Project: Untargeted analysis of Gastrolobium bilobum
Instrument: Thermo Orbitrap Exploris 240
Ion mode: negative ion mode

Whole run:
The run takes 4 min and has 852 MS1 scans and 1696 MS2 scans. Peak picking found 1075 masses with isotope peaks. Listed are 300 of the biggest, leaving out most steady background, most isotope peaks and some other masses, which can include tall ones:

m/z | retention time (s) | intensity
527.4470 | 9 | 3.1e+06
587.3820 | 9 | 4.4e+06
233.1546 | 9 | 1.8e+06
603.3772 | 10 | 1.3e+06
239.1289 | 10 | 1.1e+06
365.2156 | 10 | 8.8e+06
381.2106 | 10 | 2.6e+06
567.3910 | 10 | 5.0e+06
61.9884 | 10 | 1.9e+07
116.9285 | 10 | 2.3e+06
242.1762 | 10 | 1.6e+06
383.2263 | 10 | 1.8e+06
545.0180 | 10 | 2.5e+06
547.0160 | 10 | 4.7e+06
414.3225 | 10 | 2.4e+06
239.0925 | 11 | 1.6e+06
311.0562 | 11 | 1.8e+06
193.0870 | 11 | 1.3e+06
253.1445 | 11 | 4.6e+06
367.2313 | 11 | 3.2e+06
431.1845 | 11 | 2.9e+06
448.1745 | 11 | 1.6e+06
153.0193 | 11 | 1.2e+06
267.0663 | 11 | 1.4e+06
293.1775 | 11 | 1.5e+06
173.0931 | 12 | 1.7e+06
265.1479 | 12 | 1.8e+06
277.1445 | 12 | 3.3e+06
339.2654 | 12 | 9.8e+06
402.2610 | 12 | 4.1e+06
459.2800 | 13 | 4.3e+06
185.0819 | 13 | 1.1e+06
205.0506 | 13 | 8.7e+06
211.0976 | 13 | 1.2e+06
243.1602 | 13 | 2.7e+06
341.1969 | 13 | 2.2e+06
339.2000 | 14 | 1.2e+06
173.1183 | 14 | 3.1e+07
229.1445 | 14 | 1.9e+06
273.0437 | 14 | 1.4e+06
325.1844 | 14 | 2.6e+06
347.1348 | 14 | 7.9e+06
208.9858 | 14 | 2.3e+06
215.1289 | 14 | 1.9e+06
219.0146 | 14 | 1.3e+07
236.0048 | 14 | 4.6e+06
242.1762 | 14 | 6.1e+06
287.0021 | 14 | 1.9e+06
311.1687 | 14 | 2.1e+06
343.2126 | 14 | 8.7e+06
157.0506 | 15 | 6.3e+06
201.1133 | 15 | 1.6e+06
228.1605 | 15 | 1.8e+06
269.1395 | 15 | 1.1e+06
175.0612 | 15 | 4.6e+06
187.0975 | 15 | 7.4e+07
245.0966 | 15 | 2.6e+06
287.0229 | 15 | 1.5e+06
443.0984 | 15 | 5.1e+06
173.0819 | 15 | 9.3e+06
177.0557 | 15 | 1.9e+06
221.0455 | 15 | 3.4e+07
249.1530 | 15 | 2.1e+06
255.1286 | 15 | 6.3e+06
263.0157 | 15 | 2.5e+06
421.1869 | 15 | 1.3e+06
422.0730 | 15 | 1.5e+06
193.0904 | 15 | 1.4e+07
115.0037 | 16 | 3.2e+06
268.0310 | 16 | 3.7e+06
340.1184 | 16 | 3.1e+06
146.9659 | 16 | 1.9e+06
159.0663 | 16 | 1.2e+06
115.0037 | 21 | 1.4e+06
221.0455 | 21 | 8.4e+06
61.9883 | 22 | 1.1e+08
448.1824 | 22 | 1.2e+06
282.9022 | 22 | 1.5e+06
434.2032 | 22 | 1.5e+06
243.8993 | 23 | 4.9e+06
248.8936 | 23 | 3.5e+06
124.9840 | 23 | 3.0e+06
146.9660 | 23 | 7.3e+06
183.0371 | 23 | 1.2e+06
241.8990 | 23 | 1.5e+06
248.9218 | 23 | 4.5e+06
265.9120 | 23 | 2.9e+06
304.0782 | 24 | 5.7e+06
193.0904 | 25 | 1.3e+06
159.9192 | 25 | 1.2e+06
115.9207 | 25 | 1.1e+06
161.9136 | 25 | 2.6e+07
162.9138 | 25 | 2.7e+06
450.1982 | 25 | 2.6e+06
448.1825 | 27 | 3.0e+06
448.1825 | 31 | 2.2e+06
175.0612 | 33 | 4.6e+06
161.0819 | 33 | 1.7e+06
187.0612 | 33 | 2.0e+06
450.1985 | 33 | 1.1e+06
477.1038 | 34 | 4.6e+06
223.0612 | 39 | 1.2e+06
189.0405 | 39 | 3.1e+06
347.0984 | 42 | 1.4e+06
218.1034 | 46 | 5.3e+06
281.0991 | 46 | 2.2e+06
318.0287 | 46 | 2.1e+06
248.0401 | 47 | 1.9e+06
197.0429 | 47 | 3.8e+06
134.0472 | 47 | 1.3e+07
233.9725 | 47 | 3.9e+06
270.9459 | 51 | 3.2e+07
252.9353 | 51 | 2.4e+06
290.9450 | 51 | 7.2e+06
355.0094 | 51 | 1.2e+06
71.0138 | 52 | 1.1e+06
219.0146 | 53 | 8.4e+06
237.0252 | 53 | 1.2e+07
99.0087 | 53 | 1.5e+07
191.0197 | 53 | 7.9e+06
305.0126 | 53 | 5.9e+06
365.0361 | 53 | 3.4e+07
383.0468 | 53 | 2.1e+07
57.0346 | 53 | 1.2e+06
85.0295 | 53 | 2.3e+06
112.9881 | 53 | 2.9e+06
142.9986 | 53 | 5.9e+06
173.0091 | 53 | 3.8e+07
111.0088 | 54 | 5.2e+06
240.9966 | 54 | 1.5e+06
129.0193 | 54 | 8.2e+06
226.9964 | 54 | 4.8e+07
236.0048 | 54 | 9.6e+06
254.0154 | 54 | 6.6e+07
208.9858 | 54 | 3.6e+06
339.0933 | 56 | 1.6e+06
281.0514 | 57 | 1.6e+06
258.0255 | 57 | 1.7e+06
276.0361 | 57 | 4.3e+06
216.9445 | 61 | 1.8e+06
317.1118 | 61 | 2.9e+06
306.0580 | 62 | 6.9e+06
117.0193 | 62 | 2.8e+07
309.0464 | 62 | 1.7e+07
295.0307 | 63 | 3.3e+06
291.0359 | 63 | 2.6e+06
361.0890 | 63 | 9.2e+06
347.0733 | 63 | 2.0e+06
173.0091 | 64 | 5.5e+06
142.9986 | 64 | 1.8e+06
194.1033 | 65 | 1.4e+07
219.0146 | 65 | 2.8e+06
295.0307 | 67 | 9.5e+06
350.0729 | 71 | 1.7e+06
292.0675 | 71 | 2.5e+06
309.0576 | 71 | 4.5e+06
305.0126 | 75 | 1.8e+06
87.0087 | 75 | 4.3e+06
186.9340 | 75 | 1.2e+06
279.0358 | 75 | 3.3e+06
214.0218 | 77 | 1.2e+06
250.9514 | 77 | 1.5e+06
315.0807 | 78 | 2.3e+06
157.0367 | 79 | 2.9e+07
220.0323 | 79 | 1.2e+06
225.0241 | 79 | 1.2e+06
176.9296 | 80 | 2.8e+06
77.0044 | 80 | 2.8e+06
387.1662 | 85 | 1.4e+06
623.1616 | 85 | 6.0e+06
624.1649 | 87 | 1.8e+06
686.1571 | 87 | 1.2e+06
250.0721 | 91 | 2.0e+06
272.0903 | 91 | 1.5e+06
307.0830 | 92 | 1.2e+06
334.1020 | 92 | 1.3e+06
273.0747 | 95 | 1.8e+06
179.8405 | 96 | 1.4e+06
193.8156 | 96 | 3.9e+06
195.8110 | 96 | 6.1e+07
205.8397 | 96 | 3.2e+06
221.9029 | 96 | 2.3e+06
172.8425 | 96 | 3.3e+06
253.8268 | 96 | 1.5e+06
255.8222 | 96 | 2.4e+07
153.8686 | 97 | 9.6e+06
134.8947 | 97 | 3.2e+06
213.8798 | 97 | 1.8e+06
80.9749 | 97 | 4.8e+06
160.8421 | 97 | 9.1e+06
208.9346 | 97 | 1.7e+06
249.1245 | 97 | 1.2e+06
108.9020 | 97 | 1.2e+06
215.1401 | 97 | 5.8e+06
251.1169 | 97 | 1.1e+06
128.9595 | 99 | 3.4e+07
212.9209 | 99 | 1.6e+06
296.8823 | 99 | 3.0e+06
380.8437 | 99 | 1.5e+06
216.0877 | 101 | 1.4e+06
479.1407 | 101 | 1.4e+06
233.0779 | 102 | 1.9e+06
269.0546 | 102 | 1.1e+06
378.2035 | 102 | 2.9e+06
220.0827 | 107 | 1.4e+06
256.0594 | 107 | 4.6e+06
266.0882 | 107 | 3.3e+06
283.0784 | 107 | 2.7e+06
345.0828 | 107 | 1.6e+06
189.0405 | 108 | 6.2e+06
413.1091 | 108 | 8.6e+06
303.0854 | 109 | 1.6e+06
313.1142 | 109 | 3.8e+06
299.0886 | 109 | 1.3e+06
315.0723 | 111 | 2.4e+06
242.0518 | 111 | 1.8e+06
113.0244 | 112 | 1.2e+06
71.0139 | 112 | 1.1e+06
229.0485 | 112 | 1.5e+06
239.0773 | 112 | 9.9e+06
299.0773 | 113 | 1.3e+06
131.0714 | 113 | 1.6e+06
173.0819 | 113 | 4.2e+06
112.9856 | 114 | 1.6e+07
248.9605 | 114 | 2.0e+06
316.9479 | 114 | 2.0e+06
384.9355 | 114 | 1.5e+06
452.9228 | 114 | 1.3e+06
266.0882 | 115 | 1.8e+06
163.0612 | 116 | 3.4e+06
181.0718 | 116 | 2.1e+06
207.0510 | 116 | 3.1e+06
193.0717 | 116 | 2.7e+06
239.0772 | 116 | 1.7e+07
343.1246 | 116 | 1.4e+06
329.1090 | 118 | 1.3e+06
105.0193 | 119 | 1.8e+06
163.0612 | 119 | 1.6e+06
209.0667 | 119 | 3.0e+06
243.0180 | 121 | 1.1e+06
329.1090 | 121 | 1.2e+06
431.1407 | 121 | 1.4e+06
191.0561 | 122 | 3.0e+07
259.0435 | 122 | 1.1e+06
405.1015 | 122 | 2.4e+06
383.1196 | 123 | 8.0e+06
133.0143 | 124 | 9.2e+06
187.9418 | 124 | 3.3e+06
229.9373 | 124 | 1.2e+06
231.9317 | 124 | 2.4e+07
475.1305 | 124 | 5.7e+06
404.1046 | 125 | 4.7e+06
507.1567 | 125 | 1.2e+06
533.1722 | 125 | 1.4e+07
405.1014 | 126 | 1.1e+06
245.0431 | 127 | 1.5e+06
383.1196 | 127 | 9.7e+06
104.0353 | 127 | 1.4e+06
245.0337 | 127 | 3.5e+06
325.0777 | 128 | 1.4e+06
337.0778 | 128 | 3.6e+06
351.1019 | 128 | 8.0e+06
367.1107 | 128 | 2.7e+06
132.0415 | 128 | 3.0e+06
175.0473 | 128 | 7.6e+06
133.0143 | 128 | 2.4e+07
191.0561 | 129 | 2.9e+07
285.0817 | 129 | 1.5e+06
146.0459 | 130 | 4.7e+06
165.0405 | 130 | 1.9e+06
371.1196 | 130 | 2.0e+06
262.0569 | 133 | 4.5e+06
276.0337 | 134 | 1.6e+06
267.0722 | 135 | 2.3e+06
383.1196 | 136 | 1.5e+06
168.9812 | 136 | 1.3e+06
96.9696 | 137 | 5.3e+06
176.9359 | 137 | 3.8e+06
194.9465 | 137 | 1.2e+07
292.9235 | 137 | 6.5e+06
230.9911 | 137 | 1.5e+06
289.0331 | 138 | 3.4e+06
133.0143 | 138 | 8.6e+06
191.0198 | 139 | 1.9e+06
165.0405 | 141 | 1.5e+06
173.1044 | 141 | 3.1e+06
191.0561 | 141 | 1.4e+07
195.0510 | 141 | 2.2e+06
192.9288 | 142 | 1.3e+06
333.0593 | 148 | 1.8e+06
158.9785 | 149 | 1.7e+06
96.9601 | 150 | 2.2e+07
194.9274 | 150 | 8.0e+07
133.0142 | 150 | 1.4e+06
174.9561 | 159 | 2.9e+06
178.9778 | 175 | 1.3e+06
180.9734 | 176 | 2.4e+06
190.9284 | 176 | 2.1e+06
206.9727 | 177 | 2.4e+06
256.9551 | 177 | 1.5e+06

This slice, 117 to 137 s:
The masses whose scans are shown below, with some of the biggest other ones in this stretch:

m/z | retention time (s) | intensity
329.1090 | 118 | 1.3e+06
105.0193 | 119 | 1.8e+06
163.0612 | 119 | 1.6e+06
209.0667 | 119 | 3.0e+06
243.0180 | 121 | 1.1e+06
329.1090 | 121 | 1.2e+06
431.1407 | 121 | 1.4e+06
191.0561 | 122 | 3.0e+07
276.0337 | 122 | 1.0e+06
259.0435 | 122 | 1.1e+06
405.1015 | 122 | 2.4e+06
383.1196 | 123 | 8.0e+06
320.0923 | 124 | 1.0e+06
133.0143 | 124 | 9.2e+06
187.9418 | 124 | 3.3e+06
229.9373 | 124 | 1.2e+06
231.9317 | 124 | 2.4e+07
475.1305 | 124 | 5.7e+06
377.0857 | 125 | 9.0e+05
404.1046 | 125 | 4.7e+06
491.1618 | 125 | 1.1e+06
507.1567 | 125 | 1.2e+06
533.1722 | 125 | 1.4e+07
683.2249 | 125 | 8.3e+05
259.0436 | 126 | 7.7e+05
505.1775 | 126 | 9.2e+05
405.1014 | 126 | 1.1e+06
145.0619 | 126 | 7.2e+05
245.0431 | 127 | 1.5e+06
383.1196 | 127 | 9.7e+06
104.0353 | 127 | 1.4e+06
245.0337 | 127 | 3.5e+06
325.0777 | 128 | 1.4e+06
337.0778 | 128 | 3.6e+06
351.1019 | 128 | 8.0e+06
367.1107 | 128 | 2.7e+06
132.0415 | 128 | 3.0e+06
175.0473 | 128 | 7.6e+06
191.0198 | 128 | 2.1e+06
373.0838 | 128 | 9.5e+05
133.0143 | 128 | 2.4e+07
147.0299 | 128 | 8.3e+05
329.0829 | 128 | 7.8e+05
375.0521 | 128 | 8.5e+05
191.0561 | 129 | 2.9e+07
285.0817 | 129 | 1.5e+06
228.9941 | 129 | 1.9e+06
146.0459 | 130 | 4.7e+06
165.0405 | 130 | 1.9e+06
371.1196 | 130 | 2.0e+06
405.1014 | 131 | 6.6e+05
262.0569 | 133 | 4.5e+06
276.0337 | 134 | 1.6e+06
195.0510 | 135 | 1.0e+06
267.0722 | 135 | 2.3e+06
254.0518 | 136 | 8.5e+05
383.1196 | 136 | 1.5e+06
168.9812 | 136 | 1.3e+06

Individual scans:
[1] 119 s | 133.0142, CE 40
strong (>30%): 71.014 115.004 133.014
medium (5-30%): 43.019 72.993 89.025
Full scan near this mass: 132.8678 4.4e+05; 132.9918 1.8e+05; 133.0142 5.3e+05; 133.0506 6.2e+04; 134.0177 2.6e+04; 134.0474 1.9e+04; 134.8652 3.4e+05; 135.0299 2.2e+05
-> Level 2: Malic acid | C4H6O5 | [M-H]- | O=C(O)CC(O)C(=O)O. Belongs to Organic acids and derivatives / Hydroxy acids and derivatives.
Peaks: 43.019 C2H3O- loss of C2H2O4; 71.014 C3H3O2- loss of CH2O3; 72.993 C2HO3- loss of C2H4O2; 89.025 C3H5O3- loss of CO2; 115.004 C4H3O4- loss of H2O; 133.014 precursor

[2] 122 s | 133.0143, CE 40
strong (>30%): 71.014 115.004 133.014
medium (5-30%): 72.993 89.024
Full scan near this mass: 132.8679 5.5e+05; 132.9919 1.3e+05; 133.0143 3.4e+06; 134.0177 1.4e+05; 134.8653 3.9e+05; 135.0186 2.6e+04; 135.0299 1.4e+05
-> Level 2: Malic acid | C4H6O5 | [M-H]- | O=C(O)CC(O)C(=O)O. Belongs to Hydroxy acids and derivatives.
Peaks: 71.014 C3H3O2- loss of CH2O3; 72.993 C2HO3- loss of C2H4O2; 89.024 C3H5O3- loss of CO2; 115.004 C4H3O4- loss of H2O; 133.014 precursor

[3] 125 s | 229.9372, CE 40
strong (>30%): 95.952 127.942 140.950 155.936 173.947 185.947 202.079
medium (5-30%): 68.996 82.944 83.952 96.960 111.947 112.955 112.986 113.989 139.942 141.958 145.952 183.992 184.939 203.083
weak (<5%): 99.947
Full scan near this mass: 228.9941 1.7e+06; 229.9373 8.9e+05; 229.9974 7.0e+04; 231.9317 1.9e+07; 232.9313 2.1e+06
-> Precursor loses CO2 to 185.947, C2H2O3 to 155.936. No formula scored well. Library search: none.

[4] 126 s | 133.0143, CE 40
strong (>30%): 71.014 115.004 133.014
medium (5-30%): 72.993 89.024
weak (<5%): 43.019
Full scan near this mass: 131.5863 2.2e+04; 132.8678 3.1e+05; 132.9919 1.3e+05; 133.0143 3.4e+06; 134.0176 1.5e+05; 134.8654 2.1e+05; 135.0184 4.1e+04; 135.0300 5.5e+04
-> [M-H]-, C4H6O5, O=C(O)CC(O)C(=O)O, Malic acid [level 2] Isomers are not excluded. Compound class: Hydroxy acids and derivatives.
Peaks: 43.019 C2H3O- loss of C2H2O4; 71.014 C3H3O2- loss of CH2O3; 72.993 C2HO3- loss of C2H4O2; 89.024 C3H5O3- loss of CO2; 115.004 C4H3O4- loss of H2O; 133.014 precursor

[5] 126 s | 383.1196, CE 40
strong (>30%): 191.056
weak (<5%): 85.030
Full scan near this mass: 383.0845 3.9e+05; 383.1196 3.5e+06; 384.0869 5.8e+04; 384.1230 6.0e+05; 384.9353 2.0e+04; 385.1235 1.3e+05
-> The ion is C14H23O12-. Class: Organooxygen compounds.
Peaks: 85.030 C4H5O2-; 191.056 C7H11O6-

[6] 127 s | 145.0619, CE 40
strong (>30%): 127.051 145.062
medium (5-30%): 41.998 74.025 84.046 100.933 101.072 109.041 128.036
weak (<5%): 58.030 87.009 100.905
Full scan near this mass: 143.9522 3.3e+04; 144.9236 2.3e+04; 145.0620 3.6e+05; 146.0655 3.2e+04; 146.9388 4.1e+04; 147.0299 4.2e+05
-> C5H10N2O3, seen as [M-H]-. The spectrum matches Glutamine, NC(=O)CCC(N)C(=O)O (MSI level 2). The isomer Ala-gly (CC(N)C(O)=NCC(=O)O) fits about as well. Belongs to Carboxylic acids and derivatives.
Peaks: 74.025 C2H4NO2- loss of C3H5NO; 84.046 C4H6NO- loss of CH3NO2; 101.072 C4H9N2O- loss of CO2; 109.041 C5H5N2O- loss of 2 H2O; 127.051 C5H7N2O2- loss of H2O; 128.036 C5H6NO3- loss of NH3; 145.062 precursor

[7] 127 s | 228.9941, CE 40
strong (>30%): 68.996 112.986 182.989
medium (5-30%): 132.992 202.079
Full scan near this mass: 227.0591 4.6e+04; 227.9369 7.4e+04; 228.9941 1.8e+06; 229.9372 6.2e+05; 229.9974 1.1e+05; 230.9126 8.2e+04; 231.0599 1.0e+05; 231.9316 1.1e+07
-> The ion is C4H3F6O4-. Class: Organooxygen compounds.
Peaks: 68.996 CF3-; 112.986 C2F3O2-; 132.992 C2HF4O2- loss of C2H2F2O2; 182.989 C3HF6O2- loss of CH2O2

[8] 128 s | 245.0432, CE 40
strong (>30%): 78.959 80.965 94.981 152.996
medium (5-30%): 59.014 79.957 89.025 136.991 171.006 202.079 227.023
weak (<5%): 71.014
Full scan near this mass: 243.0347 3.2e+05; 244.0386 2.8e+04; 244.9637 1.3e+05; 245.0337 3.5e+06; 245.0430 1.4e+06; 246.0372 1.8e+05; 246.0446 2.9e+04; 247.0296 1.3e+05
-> Small ions: 89.025 C3H5O3-, 59.014 C2H3O2-. No formula scored well. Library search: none. The spectrum may be mixed.

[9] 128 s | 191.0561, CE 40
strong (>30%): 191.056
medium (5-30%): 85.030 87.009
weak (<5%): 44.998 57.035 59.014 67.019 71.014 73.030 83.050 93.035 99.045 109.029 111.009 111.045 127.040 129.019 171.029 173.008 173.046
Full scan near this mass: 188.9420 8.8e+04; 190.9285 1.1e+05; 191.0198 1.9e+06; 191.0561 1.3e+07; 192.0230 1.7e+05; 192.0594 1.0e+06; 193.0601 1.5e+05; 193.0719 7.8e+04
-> [M-H]-, C7H12O6, OC1(C(=O)O)CC(O)C(O)C(O)C1, Quinic acid [level 2]. Compound class: Organic oxygen compounds / Organooxygen compounds.
Peaks: 57.035 C3H5O-; 59.014 C2H3O2- acetate or sugar cross-ring ion; 67.019 C4H3O-; 71.014 C3H3O2-; 73.030 C3H5O2-; 83.050 C5H7O-; 85.030 C4H5O2-; 87.009 C3H3O3-; 93.035 C6H5O-; 99.045 C5H7O2- loss of C2H4O4; 109.029 C6H5O2-; 111.045 C6H7O2- loss of CH4O4; 127.040 C6H7O3- loss of CH2O2 + H2O; 173.046 C7H9O5- loss of H2O; 191.056 precursor

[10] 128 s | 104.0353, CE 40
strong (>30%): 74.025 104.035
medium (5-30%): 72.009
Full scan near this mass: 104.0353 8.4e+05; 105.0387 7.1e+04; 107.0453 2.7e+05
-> C3H7NO3, seen as [M-H]-; assigned to SERINE, NC(CO)C(=O)O. Class: Carboxylic acids and derivatives.
Peaks: 72.009 C2H2NO2- loss of CH4O; 74.025 C2H4NO2- glycinate; 104.035 precursor
Possible structures for C3H7NO3 [M-H]- (probability): SERINE, NC(CO)C(=O)O, p=0.91; not listed, p=0.09

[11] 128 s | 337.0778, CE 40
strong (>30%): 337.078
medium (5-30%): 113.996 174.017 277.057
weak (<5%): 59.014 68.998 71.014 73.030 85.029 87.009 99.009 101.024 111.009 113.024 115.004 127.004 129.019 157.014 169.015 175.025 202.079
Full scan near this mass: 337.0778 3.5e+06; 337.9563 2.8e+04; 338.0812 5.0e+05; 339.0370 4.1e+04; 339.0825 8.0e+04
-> Putatively ascorbyl glucoside (C12H18O11, [M-H]-): C1(O)=C(OC2OC(CO)C(O)C(O)C2O)C(=O)OC1C(O)CO Isomers are not excluded. Compound class: Lipids and lipid-like molecules > Fatty Acyls.
Peaks: 59.014 C2H3O2-; 68.998 C3HO2-; 71.014 C3H3O2-; 73.030 C3H5O2-; 85.029 C4H5O2-; 87.009 C3H3O3-; 99.009 C4H3O3-; 101.024 C4H5O3-; 111.009 C5H3O3-; 113.024 C5H5O3-; 113.996 C4H2O4-•; 115.004 C4H3O4-; 127.004 C5H3O4-; 129.019 C5H5O4-; 157.014 C6H5O5-; 169.015 C7H5O5-; 174.017 C6H6O6-•; 277.057 C10H13O9- loss of C2H4O2; 337.078 precursor

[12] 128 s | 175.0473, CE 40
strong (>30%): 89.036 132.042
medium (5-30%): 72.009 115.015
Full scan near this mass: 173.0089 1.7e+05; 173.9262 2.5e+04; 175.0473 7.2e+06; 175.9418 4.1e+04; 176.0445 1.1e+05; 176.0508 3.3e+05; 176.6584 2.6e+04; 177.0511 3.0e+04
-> Allantoic acid, C4H8N4O4, [M-H]-, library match (level 2). SMILES N=C(O)NC(NC(=N)O)C(=O)O. Compound class: Carboxylic acids and derivatives.
Peaks: 72.009 C2H2NO2-; 89.036 C2H5N2O2- loss of C2H2N2O2; 115.015 C3H3N2O3- loss of CH4N2O; 132.042 C3H6N3O3- loss of HNCO

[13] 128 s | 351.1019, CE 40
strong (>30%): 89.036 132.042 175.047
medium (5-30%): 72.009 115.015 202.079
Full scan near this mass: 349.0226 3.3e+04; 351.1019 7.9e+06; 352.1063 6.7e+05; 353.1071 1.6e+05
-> Appears at about the same time as scan 12, and the two masses fit one molecule, C4H8N4O4, as [M-H]- there and [2M-H]- here. So this ion is probably C8H15N8O8-.
Peaks: 72.009 C2H2NO2-; 89.036 C2H5N2O2-; 115.015 C3H3N2O3-; 132.042 C3H6N3O3-; 175.047 C4H7N4O4-

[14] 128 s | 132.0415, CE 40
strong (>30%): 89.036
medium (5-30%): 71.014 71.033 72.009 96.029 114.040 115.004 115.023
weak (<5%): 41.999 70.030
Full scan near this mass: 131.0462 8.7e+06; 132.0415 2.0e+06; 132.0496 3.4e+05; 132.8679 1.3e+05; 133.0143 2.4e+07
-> Appears at about the same time as scan 12, which has this ion among its fragments, so it may be a piece broken off in the ion source. Going by this scan only: C3H6N3O3-; most likely C3H7N3O3 as [M-H]-. No structure assigned.
Peaks: 41.999 CNO- loss of C2H6N2O2; 72.009 C2H2NO2- loss of CH4N2O; 89.036 C2H5N2O2- loss of HNCO
Possible structures for C3H7N3O3 [M-H]- (probability): 2-ureidoglycine, NC(=O)NC(N)C(=O)O, p=0.14; 2-(carbamoylamino)-2-hydroxyacetamide, NC(=O)NC(O)C(N)=O, p=0.07; 2-(2-carbamoylhydrazinyl)acetic acid, NC(=O)NNCC(=O)O, p=0.05; N-(Carboxyaminomethyl)urea, NC(=O)NCNC(=O)O, p=0.04; not listed, p=0.70

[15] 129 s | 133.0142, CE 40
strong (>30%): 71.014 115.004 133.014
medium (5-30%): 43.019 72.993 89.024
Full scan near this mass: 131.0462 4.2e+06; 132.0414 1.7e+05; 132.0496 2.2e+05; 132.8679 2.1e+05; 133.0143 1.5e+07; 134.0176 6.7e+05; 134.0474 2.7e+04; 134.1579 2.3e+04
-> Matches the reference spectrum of Malic acid. Formula C4H6O5, ion [M-H]-, structure O=C(O)CC(O)C(=O)O. (Hydroxy acids and derivatives).
Peaks: 43.019 C2H3O- loss of C2H2O4; 71.014 C3H3O2- loss of CH2O3; 72.993 C2HO3- loss of C2H4O2; 89.024 C3H5O3- loss of CO2; 115.004 C4H3O4- loss of H2O; 133.014 precursor

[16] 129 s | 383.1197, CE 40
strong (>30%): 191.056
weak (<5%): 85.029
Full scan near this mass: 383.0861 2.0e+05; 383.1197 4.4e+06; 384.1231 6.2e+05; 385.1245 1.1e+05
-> The ion is C14H23O12-. Class: Organooxygen compounds.
Peaks: 85.029 C4H5O2-; 191.056 C7H11O6-

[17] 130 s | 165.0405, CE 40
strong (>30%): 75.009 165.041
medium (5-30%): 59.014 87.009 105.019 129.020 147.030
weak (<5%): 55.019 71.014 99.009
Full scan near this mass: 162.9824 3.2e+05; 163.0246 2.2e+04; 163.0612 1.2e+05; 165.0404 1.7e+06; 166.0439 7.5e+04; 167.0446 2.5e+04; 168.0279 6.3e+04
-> The ion is C5H9O6-. Class: Organooxygen compounds.
Peaks: 55.019 C3H3O-; 59.014 C2H3O2-; 71.014 C3H3O2- loss of C2H6O4; 75.009 C2H3O3- loss of C3H6O3; 87.009 C3H3O3- loss of C2H6O3; 99.009 C4H3O3-; 105.019 C3H5O4- loss of C2H4O2; 129.020 C5H5O4- loss of 2 H2O; 147.030 C5H7O5- loss of H2O; 165.041 precursor

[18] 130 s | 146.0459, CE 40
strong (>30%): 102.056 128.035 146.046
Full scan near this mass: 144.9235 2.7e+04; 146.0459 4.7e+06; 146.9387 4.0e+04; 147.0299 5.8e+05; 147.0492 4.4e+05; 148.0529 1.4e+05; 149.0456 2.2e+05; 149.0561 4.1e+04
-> C5H9NO4, seen as [M-H]-; assigned to glutamic acid, NC(CCC(=O)O)C(=O)O. Class: Carboxylic acids and derivatives.
Peaks: 102.056 C4H8NO2- loss of CO2; 128.035 C5H6NO3- loss of H2O; 146.046 precursor
Possible structures for C5H9NO4 [M-H]- (probability): glutamic acid, NC(CCC(=O)O)C(=O)O, p=0.96; not listed, p=0.04

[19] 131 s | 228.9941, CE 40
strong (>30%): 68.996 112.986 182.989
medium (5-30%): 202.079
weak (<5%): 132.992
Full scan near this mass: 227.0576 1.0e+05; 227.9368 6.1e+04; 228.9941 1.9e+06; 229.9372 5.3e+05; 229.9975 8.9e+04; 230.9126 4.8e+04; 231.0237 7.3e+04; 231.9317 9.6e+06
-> The ion is C4H3F6O4-. Class: Organooxygen compounds.
Peaks: 68.996 CF3-; 112.986 C2F3O2-; 132.992 C2HF4O2- loss of C2H2F2O2; 182.989 C3HF6O2- loss of CH2O2

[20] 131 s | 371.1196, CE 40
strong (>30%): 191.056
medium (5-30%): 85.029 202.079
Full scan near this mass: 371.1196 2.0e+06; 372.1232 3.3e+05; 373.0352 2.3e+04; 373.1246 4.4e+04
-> C13H23O12-; most likely C13H24O12 as [M-H]-. No structure assigned. Class: Organooxygen compounds.
Peaks: 85.029 C4H5O2-; 191.056 C7H11O6-

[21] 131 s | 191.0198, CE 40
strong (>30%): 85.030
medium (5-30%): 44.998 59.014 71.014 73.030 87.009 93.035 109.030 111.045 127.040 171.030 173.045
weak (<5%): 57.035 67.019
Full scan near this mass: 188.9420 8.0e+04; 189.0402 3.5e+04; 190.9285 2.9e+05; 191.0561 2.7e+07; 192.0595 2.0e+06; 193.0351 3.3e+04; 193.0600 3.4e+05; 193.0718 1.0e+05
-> C6H8O7, seen as [M-H]-; assigned to Citric acid, O=C(O)CC(O)(CC(=O)O)C(=O)O. Class: Carboxylic acids and derivatives.
Peaks: 44.998 CHO2-; 57.035 C3H5O-; 59.014 C2H3O2- acetate or sugar cross-ring ion; 67.019 C4H3O-; 71.014 C3H3O2-; 73.030 C3H5O2-; 85.030 C4H5O2-; 87.009 C3H3O3-
Possible structures for C6H8O7 [M-H]- (probability): Citric acid, O=C(O)CC(O)(CC(=O)O)C(=O)O, p=0.90; not listed, p=0.10

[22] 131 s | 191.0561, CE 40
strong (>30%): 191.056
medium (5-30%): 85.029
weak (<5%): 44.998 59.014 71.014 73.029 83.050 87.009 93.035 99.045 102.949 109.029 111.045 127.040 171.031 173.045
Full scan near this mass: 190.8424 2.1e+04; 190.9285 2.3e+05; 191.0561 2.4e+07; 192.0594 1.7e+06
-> C7H12O6, seen as [M-H]-. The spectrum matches Quinic acid, O=C(O)C1(O)CC(O)C(O)C(O)C1 (MSI level 2). No standard was run, so an isomer is possible. Compound class: Organic oxygen compounds / Organooxygen compounds.
Peaks: 59.014 C2H3O2- acetate or sugar cross-ring ion; 71.014 C3H3O2-; 83.050 C5H7O-; 85.029 C4H5O2-; 87.009 C3H3O3-; 93.035 C6H5O-; 109.029 C6H5O2-; 111.045 C6H7O2- loss of CH4O4; 127.040 C6H7O3- loss of CH2O2 + H2O; 173.045 C7H9O5- loss of H2O; 191.056 precursor

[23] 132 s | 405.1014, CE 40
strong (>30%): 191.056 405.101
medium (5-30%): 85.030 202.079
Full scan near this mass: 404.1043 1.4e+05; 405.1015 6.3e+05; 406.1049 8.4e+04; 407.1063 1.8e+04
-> The ion is C14H22NaO12-. Another ion of the same compound would help confirm this.
Peaks: 85.030 C4H5O2-; 191.056 C7H11O6-; 405.101 precursor

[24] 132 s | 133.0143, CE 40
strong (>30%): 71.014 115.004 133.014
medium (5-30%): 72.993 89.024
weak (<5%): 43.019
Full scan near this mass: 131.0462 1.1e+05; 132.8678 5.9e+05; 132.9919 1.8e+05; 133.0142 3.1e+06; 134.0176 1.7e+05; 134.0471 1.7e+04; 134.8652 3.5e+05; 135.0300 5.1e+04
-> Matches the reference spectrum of Malic acid. Formula C4H6O5, ion [M-H]-, structure O=C(O)CC(O)C(=O)O. Compound class: Hydroxy acids and derivatives.
Peaks: 43.019 C2H3O- loss of C2H2O4; 71.014 C3H3O2- loss of CH2O3; 72.993 C2HO3- loss of C2H4O2; 89.024 C3H5O3- loss of CO2; 115.004 C4H3O4- loss of H2O; 133.014 precursor

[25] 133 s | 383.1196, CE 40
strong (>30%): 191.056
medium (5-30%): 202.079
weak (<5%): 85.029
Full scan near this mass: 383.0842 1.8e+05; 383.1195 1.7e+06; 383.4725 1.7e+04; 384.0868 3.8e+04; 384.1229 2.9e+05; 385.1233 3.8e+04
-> The ion is C14H23O12-. Class: Organooxygen compounds.
Peaks: 85.029 C4H5O2-; 191.056 C7H11O6-

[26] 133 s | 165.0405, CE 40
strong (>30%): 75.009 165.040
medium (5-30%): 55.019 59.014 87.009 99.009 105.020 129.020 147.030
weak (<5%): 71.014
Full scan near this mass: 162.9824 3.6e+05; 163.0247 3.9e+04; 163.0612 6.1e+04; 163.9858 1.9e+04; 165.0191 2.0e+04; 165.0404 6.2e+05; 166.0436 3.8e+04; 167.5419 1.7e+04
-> The ion is C5H9O6-. Class: Organooxygen compounds.
Peaks: 55.019 C3H3O-; 59.014 C2H3O2-; 71.014 C3H3O2- loss of C2H6O4; 75.009 C2H3O3- loss of C3H6O3; 87.009 C3H3O3- loss of C2H6O3; 99.009 C4H3O3-; 105.020 C3H5O4- loss of C2H4O2; 129.020 C5H5O4- loss of 2 H2O; 147.030 C5H7O5- loss of H2O; 165.040 precursor

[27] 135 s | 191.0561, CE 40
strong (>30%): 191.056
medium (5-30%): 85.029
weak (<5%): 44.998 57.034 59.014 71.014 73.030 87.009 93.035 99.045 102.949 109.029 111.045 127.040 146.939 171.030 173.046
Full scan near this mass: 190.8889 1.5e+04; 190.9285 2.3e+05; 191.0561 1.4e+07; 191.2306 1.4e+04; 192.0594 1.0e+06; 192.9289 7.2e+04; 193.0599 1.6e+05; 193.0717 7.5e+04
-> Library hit: Quinic acid; C7H12O6; [M-H]-; O=C(O)C1(O)CC(O)C(O)C(O)C1. Compound class: Organooxygen compounds.
Peaks: 44.998 CHO2-; 59.014 C2H3O2- acetate or sugar cross-ring ion; 71.014 C3H3O2-; 73.030 C3H5O2-; 85.029 C4H5O2-; 87.009 C3H3O3-; 93.035 C6H5O-; 109.029 C6H5O2-; 111.045 C6H7O2- loss of CH4O4; 127.040 C6H7O3- loss of CH2O2 + H2O; 173.046 C7H9O5- loss of H2O; 191.056 precursor

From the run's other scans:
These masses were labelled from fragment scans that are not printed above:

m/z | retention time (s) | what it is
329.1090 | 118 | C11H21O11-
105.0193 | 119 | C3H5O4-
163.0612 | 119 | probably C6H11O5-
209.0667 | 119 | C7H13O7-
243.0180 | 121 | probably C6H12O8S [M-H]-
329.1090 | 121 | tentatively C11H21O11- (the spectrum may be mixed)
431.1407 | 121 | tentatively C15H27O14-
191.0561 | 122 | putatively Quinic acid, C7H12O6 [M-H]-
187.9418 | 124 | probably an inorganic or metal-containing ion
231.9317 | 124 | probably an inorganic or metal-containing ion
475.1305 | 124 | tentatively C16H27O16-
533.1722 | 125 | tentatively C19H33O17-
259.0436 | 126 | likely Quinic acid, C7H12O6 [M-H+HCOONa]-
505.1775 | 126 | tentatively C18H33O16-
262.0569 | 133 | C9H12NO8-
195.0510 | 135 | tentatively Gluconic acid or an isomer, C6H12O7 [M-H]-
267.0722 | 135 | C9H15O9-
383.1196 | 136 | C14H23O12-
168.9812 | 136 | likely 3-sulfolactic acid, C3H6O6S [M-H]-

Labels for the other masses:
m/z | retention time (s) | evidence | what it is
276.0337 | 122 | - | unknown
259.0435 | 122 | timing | probably [M-H+HCOONa]- of the molecule that gives 191.0561 (putatively Quinic acid)
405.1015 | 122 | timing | probably [2M+Na-2H]- of the molecule that gives 191.0561 (putatively Quinic acid)
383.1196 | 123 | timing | probably [2M-H]- of the molecule that gives 191.0561 (putatively Quinic acid)
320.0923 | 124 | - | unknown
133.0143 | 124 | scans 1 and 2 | putatively Malic acid, C4H6O5 [M-H]-
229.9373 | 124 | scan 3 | unknown
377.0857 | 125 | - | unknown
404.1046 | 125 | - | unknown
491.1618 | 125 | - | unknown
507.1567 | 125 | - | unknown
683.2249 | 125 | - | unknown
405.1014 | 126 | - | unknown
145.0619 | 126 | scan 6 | putatively Glutamine or an isomer, C5H10N2O3 [M-H]-
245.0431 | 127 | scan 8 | unknown
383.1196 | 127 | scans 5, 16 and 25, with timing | probably [2M-H]- of the molecule that gives 259.0436 (likely Quinic acid)
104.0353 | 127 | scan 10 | SERINE, C3H7NO3 [M-H]-
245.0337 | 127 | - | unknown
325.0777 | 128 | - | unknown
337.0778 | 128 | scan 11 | putatively ascorbyl glucoside or an isomer, C12H18O11 [M-H]-
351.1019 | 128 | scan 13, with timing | probably [2M-H]- of the molecule that gives 175.0473 (putatively Allantoic acid)
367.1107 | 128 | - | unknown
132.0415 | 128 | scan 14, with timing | C3H6N3O3-, probably an in-source fragment of the molecule that gives 175.0473 (putatively Allantoic acid)
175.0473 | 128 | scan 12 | putatively Allantoic acid, C4H8N4O4 [M-H]-
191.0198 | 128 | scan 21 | Citric acid, C6H8O7 [M-H]-
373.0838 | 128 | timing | probably [2M+Na-2H]- of the molecule that gives 175.0473 (putatively Allantoic acid)
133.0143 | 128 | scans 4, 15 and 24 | putatively Malic acid, C4H6O5 [M-H]-
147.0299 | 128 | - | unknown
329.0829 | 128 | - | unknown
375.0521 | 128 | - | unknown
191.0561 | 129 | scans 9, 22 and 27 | putatively Quinic acid, C7H12O6 [M-H]-
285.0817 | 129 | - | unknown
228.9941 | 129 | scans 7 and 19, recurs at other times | C4H3F6O4- (perhaps background, or a peak's tail)
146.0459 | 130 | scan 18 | glutamic acid, C5H9NO4 [M-H]-
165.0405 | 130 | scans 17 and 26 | C5H9O6-
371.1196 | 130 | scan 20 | probably C13H24O12 [M-H]-
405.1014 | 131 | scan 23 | probably C14H22NaO12-
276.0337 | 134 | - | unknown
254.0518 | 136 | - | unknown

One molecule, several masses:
- At 122 s, 4 masses probably come from one molecule, putatively Quinic acid (C7H12O6): 191.0561 [M-H]-, 259.0435 [M-H+HCOONa]-, 383.1196 [2M-H]- and 405.1015 [2M+Na-2H]-.
- At 126 s, 2 masses probably come from one molecule, likely Quinic acid (C7H12O6): 259.0436 [M-H+HCOONa]- and 383.1196 [2M-H]-.
- At 128 s, 4 masses probably come from one molecule, putatively Allantoic acid (C4H8N4O4): 175.0473 [M-H]-, 351.1019 [2M-H]-, 373.0838 [2M+Na-2H]- and 132.0415 fragment.